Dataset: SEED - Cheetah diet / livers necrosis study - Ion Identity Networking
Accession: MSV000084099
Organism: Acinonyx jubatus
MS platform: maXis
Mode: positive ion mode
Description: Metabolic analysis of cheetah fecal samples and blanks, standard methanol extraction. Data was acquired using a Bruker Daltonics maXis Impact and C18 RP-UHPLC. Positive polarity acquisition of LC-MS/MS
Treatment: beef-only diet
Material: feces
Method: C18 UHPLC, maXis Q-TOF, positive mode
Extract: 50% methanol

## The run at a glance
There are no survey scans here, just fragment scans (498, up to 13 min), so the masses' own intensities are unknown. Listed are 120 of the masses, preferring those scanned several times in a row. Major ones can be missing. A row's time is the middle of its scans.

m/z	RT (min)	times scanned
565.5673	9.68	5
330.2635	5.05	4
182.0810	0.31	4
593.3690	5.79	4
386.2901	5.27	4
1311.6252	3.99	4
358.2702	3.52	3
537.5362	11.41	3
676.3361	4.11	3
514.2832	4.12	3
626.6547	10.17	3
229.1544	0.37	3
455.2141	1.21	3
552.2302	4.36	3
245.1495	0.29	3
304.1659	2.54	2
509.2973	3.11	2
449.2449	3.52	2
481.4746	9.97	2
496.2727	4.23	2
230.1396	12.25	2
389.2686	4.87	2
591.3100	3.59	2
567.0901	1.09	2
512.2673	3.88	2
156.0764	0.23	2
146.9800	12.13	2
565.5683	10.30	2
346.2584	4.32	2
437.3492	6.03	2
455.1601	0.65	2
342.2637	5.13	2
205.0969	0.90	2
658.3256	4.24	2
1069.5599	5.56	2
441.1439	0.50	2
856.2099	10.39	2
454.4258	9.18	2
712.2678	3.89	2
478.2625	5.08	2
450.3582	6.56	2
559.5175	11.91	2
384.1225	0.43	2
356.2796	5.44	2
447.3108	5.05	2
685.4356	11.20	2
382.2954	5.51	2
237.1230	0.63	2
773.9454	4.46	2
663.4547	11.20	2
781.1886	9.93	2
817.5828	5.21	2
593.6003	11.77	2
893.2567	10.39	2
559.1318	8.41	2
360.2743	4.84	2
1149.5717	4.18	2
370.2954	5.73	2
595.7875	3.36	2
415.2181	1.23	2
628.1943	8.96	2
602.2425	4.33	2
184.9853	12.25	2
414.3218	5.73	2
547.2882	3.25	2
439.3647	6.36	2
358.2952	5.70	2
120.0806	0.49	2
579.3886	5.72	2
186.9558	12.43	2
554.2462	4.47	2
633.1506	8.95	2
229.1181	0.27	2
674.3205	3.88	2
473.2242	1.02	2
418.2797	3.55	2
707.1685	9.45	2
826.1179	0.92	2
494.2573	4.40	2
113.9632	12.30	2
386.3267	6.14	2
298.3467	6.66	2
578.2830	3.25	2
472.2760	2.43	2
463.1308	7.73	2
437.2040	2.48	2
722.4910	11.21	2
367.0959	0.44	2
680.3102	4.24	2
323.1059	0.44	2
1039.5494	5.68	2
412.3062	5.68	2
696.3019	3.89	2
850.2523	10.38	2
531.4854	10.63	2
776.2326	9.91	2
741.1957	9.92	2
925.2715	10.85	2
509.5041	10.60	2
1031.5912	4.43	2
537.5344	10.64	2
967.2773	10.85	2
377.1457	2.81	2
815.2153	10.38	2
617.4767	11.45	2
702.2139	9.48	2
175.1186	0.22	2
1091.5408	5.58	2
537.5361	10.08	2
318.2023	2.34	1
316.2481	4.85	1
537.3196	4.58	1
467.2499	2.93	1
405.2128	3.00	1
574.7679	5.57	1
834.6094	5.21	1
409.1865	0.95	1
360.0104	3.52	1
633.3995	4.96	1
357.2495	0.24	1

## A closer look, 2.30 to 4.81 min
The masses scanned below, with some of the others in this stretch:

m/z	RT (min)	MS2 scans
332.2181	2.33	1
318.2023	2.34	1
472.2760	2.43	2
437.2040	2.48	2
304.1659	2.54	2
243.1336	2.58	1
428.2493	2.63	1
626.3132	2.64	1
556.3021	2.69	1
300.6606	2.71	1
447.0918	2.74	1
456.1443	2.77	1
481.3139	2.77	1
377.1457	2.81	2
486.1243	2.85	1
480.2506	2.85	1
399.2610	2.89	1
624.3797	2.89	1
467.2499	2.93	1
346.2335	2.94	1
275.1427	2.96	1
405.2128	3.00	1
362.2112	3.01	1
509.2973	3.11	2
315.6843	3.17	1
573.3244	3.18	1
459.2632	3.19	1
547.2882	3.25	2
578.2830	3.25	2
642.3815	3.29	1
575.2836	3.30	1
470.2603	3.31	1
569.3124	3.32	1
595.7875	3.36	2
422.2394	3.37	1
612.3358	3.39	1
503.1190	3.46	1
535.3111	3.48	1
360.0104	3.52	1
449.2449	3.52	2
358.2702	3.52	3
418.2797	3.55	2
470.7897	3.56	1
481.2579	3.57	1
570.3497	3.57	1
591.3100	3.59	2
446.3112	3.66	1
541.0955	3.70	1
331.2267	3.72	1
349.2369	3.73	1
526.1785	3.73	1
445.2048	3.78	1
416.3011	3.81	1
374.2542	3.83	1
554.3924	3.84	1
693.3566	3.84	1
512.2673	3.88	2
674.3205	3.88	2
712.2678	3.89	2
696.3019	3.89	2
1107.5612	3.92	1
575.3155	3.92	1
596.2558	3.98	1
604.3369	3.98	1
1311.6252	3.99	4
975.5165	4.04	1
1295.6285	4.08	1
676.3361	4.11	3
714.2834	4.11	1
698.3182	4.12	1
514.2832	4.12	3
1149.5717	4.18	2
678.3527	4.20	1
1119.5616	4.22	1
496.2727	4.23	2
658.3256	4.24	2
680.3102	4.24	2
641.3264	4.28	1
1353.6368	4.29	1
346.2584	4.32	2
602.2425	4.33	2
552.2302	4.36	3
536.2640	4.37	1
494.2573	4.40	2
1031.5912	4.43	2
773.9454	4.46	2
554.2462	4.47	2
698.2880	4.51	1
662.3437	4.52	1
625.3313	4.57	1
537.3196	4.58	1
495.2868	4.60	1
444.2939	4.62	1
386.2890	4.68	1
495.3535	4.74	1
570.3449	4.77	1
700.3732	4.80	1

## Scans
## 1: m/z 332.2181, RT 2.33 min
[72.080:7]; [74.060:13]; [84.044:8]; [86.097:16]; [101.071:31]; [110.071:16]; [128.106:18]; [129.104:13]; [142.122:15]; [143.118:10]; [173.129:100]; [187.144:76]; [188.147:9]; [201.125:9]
Likely formula C15H29N3O5 ([M+H]+, ion C15H30N3O5+). Estimated probability 0.94.
Peak assignments:
187.144: C9H19N2O2+ (C6H11NO3 lost)
173.129: C8H17N2O2+ (C7H13NO3 lost)
143.118: C7H15N2O+ (C8H15NO4 lost)
142.122: C8H16NO+ (C7H14N2O4 lost)
128.106: C7H14NO+
110.071: C5H8N3+
101.071: C4H9N2O+
84.044: C4H6NO+
74.060: C3H8NO+
Candidates for C15H29N3O5 [M+H]+, with the chance of each:
Thr-Val-Leu, CC(C)CC(NC(=O)C(NC(=O)C(N)C(C)O)C(C)C)C(=O)O (0.20)
Thr-Val-Ile, CCC(C)C(NC(=O)C(NC(=O)C(N)C(C)O)C(C)C)C(=O)O (0.14)
not listed (0.66)

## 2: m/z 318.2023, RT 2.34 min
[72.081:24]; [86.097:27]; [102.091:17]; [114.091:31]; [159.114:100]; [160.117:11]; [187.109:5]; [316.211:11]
Likely formula C14H27N3O5 ([M+H]+, ion C14H28N3O5+).

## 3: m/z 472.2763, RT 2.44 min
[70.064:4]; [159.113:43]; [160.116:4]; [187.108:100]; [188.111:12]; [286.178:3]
Ion formula probably C21H38N5O7+. Estimated probability 0.53.
Peak assignments:
187.108: C8H15N2O3+
159.113: C7H15N2O2+
70.064: C4H8N+

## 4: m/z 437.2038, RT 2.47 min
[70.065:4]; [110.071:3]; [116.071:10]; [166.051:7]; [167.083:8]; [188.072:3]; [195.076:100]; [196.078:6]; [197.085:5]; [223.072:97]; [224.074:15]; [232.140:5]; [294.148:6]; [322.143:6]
Ion formula probably C20H29N4O7+. Estimated probability 0.58.
Peak assignments:
294.148: C19H20NO2+
223.072: C10H11N2O4+
195.076: C9H11N2O3+
166.051: C8H8NO3+
116.071: C5H10NO2+
70.065: C4H8N+

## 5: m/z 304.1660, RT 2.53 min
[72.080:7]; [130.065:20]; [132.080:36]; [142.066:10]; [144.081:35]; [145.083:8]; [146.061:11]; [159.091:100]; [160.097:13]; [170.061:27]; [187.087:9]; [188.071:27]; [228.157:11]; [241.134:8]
Likely tryptophylvaline, CC(C)C(NC(=O)C(N)Cc1c[nH]c2ccccc12)C(=O)O or a close isomer (C16H21N3O3, [M+H]+). Estimated probability 0.70. Class: Carboxylic acids and derivatives.
Peak assignments:
188.071: C11H10NO2+ (C5H12N2O lost)
187.087: C11H11N2O+ (C5H11NO2 lost)
159.091: C10H11N2+ (C6H11NO3 lost)
146.061: C9H8NO+ (C7H14N2O2 lost)
144.081: C10H10N+ (C6H12N2O3 lost)
132.080: C9H10N+ (C7H12N2O3 lost)
130.065: C9H8N+ (C7H14N2O3 lost)

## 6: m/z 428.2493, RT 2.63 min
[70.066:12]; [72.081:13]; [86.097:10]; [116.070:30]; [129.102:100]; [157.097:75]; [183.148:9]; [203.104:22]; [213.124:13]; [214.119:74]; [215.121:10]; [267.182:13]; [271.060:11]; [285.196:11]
[M+H]+ of C19H33N5O6; a weak lead is CC(C)C(NC(=O)CN)C(=O)NCC(=O)NC(C(=O)N1CCCC1C(=O)O)C(C)C or something close to it. Estimated probability 0.59. Class: Polypeptides.
Peak assignments:
285.196: C18H25N2O+
267.182: C13H23N4O2+ (C6H11NO4 lost)
214.119: C9H16N3O3+
157.097: C7H13N2O2+
129.102: C6H13N2O+
116.070: C5H10NO2+
72.081: C4H10N+
70.066: C4H8N+

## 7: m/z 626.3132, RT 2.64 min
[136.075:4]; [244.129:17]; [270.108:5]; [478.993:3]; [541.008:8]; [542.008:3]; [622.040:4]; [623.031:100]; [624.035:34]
Ion formula probably C27H44N7O10+. Some main peaks are unassigned, so the spectrum may be mixed.

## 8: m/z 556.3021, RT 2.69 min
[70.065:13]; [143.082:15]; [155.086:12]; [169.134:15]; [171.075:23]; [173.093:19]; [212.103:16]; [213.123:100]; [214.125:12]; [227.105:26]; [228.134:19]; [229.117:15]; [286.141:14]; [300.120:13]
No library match. Formula: undetermined. Low-mass fragments fit 155.086 C12H11+, 143.082 C6H11N2O2+, 70.065 C4H8N+.

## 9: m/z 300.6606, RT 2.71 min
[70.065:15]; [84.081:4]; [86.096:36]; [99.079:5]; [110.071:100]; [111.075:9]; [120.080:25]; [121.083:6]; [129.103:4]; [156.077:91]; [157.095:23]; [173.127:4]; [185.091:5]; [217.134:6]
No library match. Formula: undetermined. Low-mass fragments fit 86.096 C5H12N+, 70.065 C4H8N+.

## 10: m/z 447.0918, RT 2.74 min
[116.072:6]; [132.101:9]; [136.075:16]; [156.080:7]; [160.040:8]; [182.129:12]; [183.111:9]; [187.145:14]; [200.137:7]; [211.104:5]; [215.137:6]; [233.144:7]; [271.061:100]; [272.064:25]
Ion formula C21H19O11+; adduct and structure open.

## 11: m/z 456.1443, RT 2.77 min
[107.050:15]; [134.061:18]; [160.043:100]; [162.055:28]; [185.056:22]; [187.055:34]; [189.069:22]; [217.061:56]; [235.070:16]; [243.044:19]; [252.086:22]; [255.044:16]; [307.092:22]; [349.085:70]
Ion formula probably C19H26N3O8S+. Estimated probability 0.65.
Peak assignments:
349.085: C16H17N2O5S+ (C3H9NO3 lost)
307.092: C14H15N2O6+ (C5H11NO2S lost)
255.044: C10H11N2O4S+
252.086: C12H14NO5+
217.061: C11H9N2O3+
185.056: C7H9N2O4+
162.055: C9H8NO2+
160.043: C6H10NO2S+
107.050: C7H7O+

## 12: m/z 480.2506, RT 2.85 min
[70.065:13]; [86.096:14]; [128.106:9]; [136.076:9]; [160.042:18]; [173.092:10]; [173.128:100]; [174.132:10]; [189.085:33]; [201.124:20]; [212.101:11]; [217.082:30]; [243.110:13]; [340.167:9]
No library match. Formula: undetermined. Low-mass fragments fit 173.128 C8H17N2O2+, 173.092 C7H13N2O3+, 70.065 C4H8N+.

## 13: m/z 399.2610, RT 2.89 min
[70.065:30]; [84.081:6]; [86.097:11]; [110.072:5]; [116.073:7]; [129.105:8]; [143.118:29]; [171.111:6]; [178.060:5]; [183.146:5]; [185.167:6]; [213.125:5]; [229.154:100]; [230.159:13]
[M+H]+ of C19H34N4O5; a weak lead is CCC(C)C(NC(=O)C1CCCN1C(=O)C(NC(=O)C(C)N)C(C)C)C(=O)O or something close to it. Estimated probability 0.52.
Peak assignments:
229.154: C11H21N2O3+ (C8H14N2O2 lost)
143.118: C7H15N2O+
110.072: C5H8N3+
86.097: C5H12N+
84.081: C5H10N+
70.065: C4H8N+
Candidates for C19H34N4O5 [M+H]+, with the chance of each:
CCC(C)C(NC(=O)C1CCCN1C(=O)C(NC(=O)C(C)N)C(C)C)C(=O)O (0.36)
CC(C)CC(NC(=O)C1CCCN1C(=O)C(NC(=O)C(C)N)C(C)C)C(=O)O (in silico) (0.03)
not listed (0.61)

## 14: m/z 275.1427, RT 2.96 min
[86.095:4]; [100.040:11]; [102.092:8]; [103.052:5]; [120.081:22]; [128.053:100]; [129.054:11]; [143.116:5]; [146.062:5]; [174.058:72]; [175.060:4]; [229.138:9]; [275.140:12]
Ion formula probably C12H23N2O3S+. Estimated probability 0.61.
Peak assignments:
275.140: C12H23N2O3S+ (precursor)
174.058: C7H12NO2S+ (C5H11NO lost)
128.053: C6H10NS+ (C6H13NO3 lost)
120.081: C8H10N+
102.092: C5H12NO+ (C7H11NO2S lost)
100.040: C4H6NO2+ (C8H17NOS lost)

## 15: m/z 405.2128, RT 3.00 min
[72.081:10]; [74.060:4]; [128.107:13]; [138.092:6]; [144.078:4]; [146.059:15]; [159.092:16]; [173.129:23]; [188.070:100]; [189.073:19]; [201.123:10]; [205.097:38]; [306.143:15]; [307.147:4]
Likely CC(C)C(N)C(=O)NC(C(=O)NC(Cc1c[nH]c2ccccc12)C(=O)O)C(C)O or a close isomer (C20H28N4O5, [M+H]+). Estimated probability 0.73. Class: Polypeptides.
Peak assignments:
306.143: C15H20N3O4+ (C5H9NO lost)
205.097: C11H13N2O2+
201.123: C9H17N2O3+
188.070: C11H10NO2+
173.129: C8H17N2O2+
159.092: C10H11N2+
146.059: C9H8NO+
138.092: C8H12NO+
128.107: C7H14NO+
74.060: C3H8NO+
72.081: C4H10N+

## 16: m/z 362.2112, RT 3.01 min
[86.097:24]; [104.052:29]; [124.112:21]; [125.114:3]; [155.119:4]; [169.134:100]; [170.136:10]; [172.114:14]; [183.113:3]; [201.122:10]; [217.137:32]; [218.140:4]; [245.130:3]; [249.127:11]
Likely formula C16H31N3O4S ([M+H]+, ion C16H32N3O4S+). Estimated probability 0.98.
Peak assignments:
249.127: C10H21N2O3S+ (C6H11NO lost)
217.137: C10H21N2OS+ (C6H11NO3 lost)
172.114: C9H18NS+ (C7H14N2O4 lost)
169.134: C9H17N2O+ (C7H15NO3S lost)
124.112: C8H14N+
104.052: C4H10NS+
86.097: C5H12N+
Candidates for C16H31N3O4S [M+H]+, with the chance of each:
Met-Ile-Val, CCC(C)C(NC(=O)C(N)CCSC)C(=O)NC(C(=O)O)C(C)C (0.04)
Ile-Met-Val, CCC(C)C(N)C(=O)NC(CCSC)C(=O)NC(C(=O)O)C(C)C (0.03)
Leu-Met-Val, CSCCC(NC(=O)C(N)CC(C)C)C(=O)NC(C(=O)O)C(C)C (0.03)
not listed (0.90)

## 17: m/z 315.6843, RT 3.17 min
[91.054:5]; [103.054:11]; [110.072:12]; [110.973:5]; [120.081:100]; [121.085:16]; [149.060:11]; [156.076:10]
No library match. Formula: undetermined. Low-mass fragments fit 103.054 C8H7+, 91.054 C7H7+.

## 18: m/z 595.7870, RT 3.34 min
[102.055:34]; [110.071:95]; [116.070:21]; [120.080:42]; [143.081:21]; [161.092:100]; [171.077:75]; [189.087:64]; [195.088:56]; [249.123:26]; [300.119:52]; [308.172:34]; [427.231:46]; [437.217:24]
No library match. Formula: undetermined. Low-mass fragments fit 171.077 C7H11N2O3+, 161.092 C6H13N2O3+, 143.081 C6H11N2O2+, 116.070 C5H10NO2+, 110.071 C5H8N3+, 102.055 C4H8NO2+.

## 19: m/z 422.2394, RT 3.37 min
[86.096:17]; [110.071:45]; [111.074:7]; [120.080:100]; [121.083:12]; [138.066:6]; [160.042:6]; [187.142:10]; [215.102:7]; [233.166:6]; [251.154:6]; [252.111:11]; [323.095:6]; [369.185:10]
Ion formula probably C20H32N5O5+. Another ion of the same compound would help confirm this. Estimated probability 0.57.
Peak assignments:
252.111: C12H16N2O4+•
251.154: C17H19N2+
215.102: C9H15N2O4+
138.066: C6H8N3O+
120.080: C8H10N+
110.071: C5H8N3+
86.096: C5H12N+

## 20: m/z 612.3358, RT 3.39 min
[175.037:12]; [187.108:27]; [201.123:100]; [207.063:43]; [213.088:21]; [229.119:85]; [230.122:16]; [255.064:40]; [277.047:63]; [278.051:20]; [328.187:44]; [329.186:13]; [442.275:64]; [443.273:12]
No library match. Formula: undetermined.

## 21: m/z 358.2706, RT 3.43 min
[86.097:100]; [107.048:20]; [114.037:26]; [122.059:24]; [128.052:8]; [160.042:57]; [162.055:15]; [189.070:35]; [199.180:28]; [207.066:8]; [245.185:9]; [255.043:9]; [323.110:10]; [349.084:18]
Likely formula C18H35N3O4 ([M+H]+, ion C18H36N3O4+). A better scan would help confirm this. Estimated probability 0.89.
Peak assignments:
245.185: C12H25N2O3+ (C6H11NO lost)
199.180: C11H23N2O+ (C7H13NO3 lost)
162.055: C9H8NO2+
122.059: C7H8NO+
107.048: C7H7O+
86.097: C5H12N+
Candidates for C18H35N3O4 [M+H]+, with the chance of each:
Leu-leu-leu, CC(C)CC(N)C(=O)NC(CC(C)C)C(=O)NC(CC(C)C)C(=O)O (0.13)
Ile-Ile-Ile, CCC(C)C(N)C(=O)NC(C(=O)NC(C(=O)O)C(C)CC)C(C)CC (0.03)
not listed (0.84)

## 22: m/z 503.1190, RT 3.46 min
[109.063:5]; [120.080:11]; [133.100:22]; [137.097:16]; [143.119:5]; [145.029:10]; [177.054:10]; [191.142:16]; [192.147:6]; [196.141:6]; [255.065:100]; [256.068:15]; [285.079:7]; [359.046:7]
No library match. Formula: undetermined. Low-mass fragments fit 133.100 C10H13+, 120.080 C8H10N+.

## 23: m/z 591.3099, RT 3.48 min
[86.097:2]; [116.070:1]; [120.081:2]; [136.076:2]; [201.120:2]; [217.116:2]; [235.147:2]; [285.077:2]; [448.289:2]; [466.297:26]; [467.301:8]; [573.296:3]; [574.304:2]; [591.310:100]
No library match. Formula: undetermined. Low-mass fragments fit 136.076 C8H10NO+, 116.070 C5H10NO2+.

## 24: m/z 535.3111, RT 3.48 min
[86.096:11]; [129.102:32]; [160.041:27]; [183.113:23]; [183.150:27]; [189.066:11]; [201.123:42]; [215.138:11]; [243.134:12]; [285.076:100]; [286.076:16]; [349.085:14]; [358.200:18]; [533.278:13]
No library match. Formula: undetermined. Low-mass fragments fit 129.102 C6H13N2O+, 86.096 C5H12N+.

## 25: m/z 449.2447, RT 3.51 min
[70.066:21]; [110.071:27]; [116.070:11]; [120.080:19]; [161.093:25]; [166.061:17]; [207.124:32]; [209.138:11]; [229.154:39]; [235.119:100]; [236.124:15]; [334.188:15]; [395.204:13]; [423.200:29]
Reads as magnesium adduct ion (MgC17H37N4O8+). Estimated probability 0.81.

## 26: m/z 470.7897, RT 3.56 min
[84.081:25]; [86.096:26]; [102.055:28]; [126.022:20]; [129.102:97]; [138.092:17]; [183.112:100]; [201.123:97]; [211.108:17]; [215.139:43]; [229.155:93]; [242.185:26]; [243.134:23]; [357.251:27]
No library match. Formula: undetermined. Low-mass fragments fit 138.092 C8H12NO+, 129.102 C6H13N2O+, 102.055 C4H8NO2+, 86.096 C5H12N+, 84.081 C5H10N+.

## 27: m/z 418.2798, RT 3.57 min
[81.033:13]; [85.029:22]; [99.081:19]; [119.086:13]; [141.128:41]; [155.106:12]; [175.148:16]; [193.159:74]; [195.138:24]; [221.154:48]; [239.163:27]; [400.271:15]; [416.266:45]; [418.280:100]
Likely formula C21H39NO7 ([M+H]+, ion C21H40NO7+). Estimated probability 0.78.
Peak assignments:
418.280: C21H40NO7+ (precursor)
239.163: C14H23O3+ (C7H17NO4 lost)
221.154: C14H21O2+
195.138: C12H19O2+
193.159: C13H21O+
175.148: C13H19+
155.106: C9H15O2+
141.128: C9H17O+
119.086: C9H11+
99.081: C6H11O+
85.029: C4H5O2+
81.033: C5H5O+

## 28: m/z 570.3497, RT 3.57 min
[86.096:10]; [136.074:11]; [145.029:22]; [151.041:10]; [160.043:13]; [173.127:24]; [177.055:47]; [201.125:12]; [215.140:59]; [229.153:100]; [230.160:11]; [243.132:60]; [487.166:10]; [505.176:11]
Likely formula C27H47N5O8 ([M+H]+, ion C27H48N5O8+). Estimated probability 0.73.
Peak assignments:
243.132: C9H17N5O3+•
230.160: C9H20N5O2+
177.055: C10H9O3+
173.127: C8H17N2O2+
145.029: C9H5O2+
86.096: C5H12N+

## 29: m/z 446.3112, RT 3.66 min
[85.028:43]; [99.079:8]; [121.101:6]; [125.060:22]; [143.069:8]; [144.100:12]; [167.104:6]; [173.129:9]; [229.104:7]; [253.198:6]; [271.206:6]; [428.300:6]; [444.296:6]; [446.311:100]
Likely formula C23H43NO7 ([M+H]+, ion C23H44NO7+). Estimated probability 0.81.
Peak assignments:
446.311: C23H44NO7+ (precursor)
428.300: C23H42NO6+ (H2O lost)
143.069: C7H11O3+
125.060: C7H9O2+
121.101: C9H13+
99.079: C6H11O+
85.028: C4H5O2+

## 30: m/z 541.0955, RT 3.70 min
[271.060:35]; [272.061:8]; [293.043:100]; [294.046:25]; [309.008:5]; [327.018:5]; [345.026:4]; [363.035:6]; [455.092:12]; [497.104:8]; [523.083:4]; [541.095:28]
Likely Malonylgenistin, O=C(O)CC(=O)OCC1OC(Oc2cc(O)c3c(=O)c(-c4ccc(O)cc4)coc3c2)C(O)C(O)C1O or a close isomer (C24H22O13, [M+Na]+). Estimated probability 0.75.
Peak assignments:
541.095: C24H22NaO13+ (precursor)
523.083: C24H20NaO12+ (H2O lost)
497.104: C23H22NaO11+ (CO2 lost)
455.092: C21H20NaO10+ (C3H2O3 lost)
363.035: C16H11O10+ (C8H11NaO3 lost)
327.018: C9H11O13+
309.008: C9H9O12+
293.043: C15H10NaO5+
271.060: C15H11O5+
Candidates for C24H22O13 [M+Na]+, with the chance of each:
Malonylgenistin, O=C(O)CC(=O)OCC1OC(Oc2cc(O)c3c(=O)c(-c4ccc(O)cc4)coc3c2)C(O)C(O)C1O (0.23)
O=C(O)CC(=O)OCC1OC(Oc2cc(O)c3c(=O)cc(-c4ccc(O)cc4)oc3c2)C(O)C(O)C1O (0.16)
not listed (0.61)

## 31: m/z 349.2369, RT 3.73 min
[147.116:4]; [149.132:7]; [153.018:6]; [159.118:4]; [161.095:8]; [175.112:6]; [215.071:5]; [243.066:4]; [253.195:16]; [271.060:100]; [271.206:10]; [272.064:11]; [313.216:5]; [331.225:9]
Likely formula C21H32O4 ([M+H]+, ion C21H33O4+). Some main peaks are unassigned, so the spectrum may be mixed.

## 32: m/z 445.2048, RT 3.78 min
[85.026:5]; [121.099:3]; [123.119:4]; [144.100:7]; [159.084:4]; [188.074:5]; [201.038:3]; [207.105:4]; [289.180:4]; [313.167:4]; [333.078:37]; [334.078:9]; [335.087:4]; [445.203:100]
Likely formula C19H34O10 ([M+Na]+, ion C19H34NaO10+). A better scan would help confirm this. Estimated probability 0.74.
Peak assignments:
445.203: C19H34NaO10+ (precursor)
333.078: C11H18NaO10+ (C8H16 lost)
289.180: C18H25O3+
85.026: C2H6NaO2+
Candidates for C19H34O10 [M+Na]+, with the chance of each:
1-Octen-3-yl primeveroside, C=CC(CCCCC)OC1OC(COC2OCC(O)C(O)C2O)C(O)C(O)C1O (0.28)
not listed (0.72)

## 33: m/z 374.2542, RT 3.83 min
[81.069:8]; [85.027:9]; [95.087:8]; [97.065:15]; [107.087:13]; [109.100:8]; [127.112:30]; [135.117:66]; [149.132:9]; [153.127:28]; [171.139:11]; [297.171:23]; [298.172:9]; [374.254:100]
Likely formula C19H35NO6 ([M+H]+, ion C19H36NO6+). Estimated probability 0.78.
Peak assignments:
374.254: C19H36NO6+ (precursor)
171.139: C10H19O2+
153.127: C10H17O+
149.132: C11H17+
135.117: C10H15+
127.112: C8H15O+
109.100: C8H13+
97.065: C6H9O+
81.069: C6H9+
Candidates for C19H35NO6 [M+H]+, with the chance of each:
CCCCCC(O)C1CCC(CC(=O)OC(CC(=O)[O-])C[N+](C)(C)C)O1 (in silico) (0.12)
not listed (0.88)

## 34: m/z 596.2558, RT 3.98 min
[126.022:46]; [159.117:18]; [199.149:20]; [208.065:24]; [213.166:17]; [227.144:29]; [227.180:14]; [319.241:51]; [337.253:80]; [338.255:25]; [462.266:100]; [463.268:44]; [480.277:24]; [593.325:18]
Ion formula C26H46NO10S2+; adduct and structure open.

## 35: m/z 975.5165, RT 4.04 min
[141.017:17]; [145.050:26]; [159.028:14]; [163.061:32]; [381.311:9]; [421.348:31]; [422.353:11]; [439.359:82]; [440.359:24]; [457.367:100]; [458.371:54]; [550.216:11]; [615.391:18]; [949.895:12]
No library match. Formula: undetermined.

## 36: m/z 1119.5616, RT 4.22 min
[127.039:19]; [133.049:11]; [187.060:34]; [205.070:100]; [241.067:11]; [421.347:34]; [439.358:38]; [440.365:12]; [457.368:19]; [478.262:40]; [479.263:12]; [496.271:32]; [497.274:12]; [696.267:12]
Likely formula C54H86O24 ([M+H]+, ion C54H87O24+). Estimated probability 0.87.
Peak assignments:
457.368: C30H49O3+
440.365: C30H48O2+•
439.358: C30H47O2+
421.347: C30H45O+
205.070: C8H13O6+
187.060: C8H11O5+
133.049: C5H9O4+
127.039: C6H7O3+

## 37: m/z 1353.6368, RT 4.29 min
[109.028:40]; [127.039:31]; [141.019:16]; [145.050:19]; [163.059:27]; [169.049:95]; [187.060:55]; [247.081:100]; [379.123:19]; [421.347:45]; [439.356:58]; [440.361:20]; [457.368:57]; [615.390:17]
Likely formula C63H100O31 ([M+H]+, ion C63H101O31+). Estimated probability 0.89. Class: Organooxygen compounds.
Peak assignments:
457.368: C30H49O3+
439.356: C30H47O2+
421.347: C30H45O+
379.123: C15H23O11+
247.081: C10H15O7+
187.060: C8H11O5+
169.049: C8H9O4+
163.059: C6H11O5+
145.050: C6H9O4+
127.039: C6H7O3+
109.028: C6H5O2+
Candidates for C63H100O31 [M+H]+, with the chance of each:
CC(=O)OCC1OC(OC2C(O)COC(OC3C(O)C(C)(C)CC4C5=CCC6C7(C)CCC(OC8OC(C(=O)O)C(O)C(O)C8OC8OC(CO)C(O)C(O)C8OC8OC(CO)C(O)C(O)C8O)C(C)(CO)C7CCC6(C)C5(C)CCC43C)C2O)C(O)C(O)C1OC(C)=O (in silico) (0.07)
CC(=O)OCC1OC(OC2C(O)COC(OC3C(O)C(C)(C)CC4C5=CCC6C7(C)CCC(OC8OC(C(=O)O)C(O)C(O)C8OC8OC(CO)C(O)C(O)C8OC8OC(CO)C(O)C(O)C8O)C(C)(CO)C7CCC6(C)C5(C)CCC43C)C2O)C(O)C(OC(C)=O)C1O (in silico) (0.05)
not listed (0.88)

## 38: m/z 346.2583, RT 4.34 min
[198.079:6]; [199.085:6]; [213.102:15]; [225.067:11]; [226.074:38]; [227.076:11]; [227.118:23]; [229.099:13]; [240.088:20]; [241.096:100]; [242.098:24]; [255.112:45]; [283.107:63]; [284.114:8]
Ion formula probably C18H36NO5+. A better scan would help confirm this. Some main peaks are unassigned, so the spectrum may be mixed.

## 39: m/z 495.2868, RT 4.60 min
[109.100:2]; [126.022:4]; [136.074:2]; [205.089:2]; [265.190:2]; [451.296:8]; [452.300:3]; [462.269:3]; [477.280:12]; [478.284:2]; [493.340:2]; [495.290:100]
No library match. Formula: undetermined. Losses from the precursor: CO2 to 451.296. Low-mass fragments fit 109.100 C8H13+.

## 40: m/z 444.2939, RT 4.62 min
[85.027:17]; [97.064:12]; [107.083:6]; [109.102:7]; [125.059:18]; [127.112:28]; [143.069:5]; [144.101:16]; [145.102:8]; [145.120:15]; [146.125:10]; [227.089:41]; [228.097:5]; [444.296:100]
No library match. Formula: undetermined. Low-mass fragments fit 127.112 C8H15O+, 97.064 C6H9O+.

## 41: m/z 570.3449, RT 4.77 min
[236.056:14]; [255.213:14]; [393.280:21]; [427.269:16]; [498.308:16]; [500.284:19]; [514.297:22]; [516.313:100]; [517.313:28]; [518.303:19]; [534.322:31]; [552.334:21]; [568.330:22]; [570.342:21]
Ion formula probably C30H52NO7S+. Estimated probability 0.64.
Peak assignments:
570.342: C30H52NO7S+ (precursor)
552.334: C30H50NO6S+ (H2O lost)
534.322: C30H48NO5S+ (2 H2O lost)
516.313: C30H46NO4S+ (3 H2O lost)
500.284: C29H42NO4S+
427.269: C23H39O7+ (C7H13NS lost)
393.280: C24H41O2S+ (C6H11NO5 lost)
255.213: C16H31S+

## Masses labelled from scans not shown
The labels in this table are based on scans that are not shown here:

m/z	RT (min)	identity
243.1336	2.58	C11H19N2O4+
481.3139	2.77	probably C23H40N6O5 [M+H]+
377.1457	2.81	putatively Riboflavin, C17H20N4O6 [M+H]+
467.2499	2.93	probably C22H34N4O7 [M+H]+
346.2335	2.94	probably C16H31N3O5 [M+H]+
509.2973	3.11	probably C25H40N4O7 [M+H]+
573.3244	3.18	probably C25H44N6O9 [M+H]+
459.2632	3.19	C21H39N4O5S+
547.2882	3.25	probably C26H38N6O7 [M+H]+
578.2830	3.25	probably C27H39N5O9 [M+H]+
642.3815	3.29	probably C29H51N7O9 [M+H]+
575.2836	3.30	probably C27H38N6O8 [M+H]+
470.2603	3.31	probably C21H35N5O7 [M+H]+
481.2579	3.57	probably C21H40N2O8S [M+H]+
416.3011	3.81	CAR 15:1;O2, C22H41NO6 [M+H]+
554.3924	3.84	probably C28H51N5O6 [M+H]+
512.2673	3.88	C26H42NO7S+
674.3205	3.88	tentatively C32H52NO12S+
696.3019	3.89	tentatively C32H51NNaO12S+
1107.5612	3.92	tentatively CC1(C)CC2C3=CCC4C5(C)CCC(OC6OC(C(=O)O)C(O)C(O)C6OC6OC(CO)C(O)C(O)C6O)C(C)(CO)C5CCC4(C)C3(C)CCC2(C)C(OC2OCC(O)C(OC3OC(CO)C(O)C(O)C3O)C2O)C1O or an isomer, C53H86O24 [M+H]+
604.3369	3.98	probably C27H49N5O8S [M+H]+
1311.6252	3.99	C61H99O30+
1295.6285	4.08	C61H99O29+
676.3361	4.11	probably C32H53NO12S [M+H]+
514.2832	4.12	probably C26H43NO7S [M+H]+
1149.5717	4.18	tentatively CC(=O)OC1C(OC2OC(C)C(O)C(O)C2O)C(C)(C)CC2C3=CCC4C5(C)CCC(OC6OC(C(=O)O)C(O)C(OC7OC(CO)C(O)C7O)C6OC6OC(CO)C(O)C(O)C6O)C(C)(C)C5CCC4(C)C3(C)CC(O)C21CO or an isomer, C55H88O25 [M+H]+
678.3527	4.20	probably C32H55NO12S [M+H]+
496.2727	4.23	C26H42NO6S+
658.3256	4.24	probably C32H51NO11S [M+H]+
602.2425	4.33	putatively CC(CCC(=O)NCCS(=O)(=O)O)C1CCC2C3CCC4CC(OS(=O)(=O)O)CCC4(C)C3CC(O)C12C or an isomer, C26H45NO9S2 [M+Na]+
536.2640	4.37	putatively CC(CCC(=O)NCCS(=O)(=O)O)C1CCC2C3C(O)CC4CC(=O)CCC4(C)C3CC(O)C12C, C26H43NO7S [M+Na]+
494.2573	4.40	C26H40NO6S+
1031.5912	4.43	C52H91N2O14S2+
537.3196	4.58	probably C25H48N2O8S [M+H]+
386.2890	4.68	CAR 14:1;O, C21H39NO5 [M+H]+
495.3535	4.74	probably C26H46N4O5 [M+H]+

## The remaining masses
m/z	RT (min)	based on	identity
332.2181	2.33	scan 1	probably C15H29N3O5 [M+H]+
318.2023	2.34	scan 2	probably C14H27N3O5 [M+H]+
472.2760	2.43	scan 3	tentatively C21H38N5O7+
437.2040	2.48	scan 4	tentatively C20H29N4O7+
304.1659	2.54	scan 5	likely tryptophylvaline or an isomer, C16H21N3O3 [M+H]+
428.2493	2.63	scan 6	tentatively CC(C)C(NC(=O)CN)C(=O)NCC(=O)NC(C(=O)N1CCCC1C(=O)O)C(C)C or an isomer, C19H33N5O6 [M+H]+
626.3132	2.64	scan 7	tentatively C27H44N7O10+ (the spectrum may be mixed)
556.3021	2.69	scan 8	unlabelled
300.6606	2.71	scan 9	unlabelled
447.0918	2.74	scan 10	probably C21H19O11+
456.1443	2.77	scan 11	tentatively C19H26N3O8S+
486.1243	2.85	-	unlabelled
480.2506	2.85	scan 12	unlabelled
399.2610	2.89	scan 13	tentatively CCC(C)C(NC(=O)C1CCCN1C(=O)C(NC(=O)C(C)N)C(C)C)C(=O)O or an isomer, C19H34N4O5 [M+H]+
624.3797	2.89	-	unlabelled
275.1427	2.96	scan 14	tentatively C12H23N2O3S+
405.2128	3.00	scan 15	likely CC(C)C(N)C(=O)NC(C(=O)NC(Cc1c[nH]c2ccccc12)C(=O)O)C(C)O or an isomer, C20H28N4O5 [M+H]+
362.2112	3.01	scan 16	probably C16H31N3O4S [M+H]+
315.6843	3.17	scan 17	unlabelled
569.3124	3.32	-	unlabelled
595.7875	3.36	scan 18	unlabelled
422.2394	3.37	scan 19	tentatively C20H32N5O5+
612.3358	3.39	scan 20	unlabelled
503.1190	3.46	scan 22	unlabelled
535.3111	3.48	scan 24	unlabelled
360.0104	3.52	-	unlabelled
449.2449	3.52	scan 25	probably a magnesium adduct ion
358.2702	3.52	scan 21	probably C18H35N3O4 [M+H]+
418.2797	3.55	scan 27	probably C21H39NO7 [M+H]+
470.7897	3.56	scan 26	unlabelled
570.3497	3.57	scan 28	probably C27H47N5O8 [M+H]+
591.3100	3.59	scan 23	unlabelled
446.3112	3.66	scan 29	probably C23H43NO7 [M+H]+
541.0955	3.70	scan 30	likely Malonylgenistin or an isomer, C24H22O13 [M+Na]+
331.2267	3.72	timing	probably [M+H-H2O]+ of the molecule that gives 349.2369 (C21H32O4)
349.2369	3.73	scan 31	probably C21H32O4 [M+H]+ (the spectrum may be mixed)
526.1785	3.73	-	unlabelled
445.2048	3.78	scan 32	probably C19H34O10 [M+Na]+
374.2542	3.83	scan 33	probably C19H35NO6 [M+H]+
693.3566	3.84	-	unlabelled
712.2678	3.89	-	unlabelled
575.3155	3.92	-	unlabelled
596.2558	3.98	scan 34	probably C26H46NO10S2+
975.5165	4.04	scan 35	unlabelled
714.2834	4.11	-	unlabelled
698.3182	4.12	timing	probably [M+Na]+ of the molecule that gives 676.3361 (C32H53NO12S)
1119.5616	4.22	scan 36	probably C54H86O24 [M+H]+
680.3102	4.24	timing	probably [M+Na]+ of the molecule that gives 658.3256 (C32H51NO11S)
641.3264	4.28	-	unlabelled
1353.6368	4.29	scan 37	probably C63H100O31 [M+H]+
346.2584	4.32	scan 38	tentatively C18H36NO5+ (the spectrum may be mixed)
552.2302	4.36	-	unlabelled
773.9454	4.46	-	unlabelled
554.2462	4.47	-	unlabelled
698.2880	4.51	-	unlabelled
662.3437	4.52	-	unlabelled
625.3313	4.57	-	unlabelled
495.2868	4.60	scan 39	unlabelled
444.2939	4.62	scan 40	unlabelled
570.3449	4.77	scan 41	tentatively C30H52NO7S+
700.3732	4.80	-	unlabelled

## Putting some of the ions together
- At 3.73 min, 2 masses probably come from one molecule, C21H32O4: 349.2369 [M+H]+ and 331.2267 [M+H-H2O]+.
- At 4.11 min, 2 masses probably come from one molecule, C32H53NO12S: 676.3361 [M+H]+ and 698.3182 [M+Na]+.
- At 4.24 min, 2 masses probably come from one molecule, C32H51NO11S: 658.3256 [M+H]+ and 680.3102 [M+Na]+.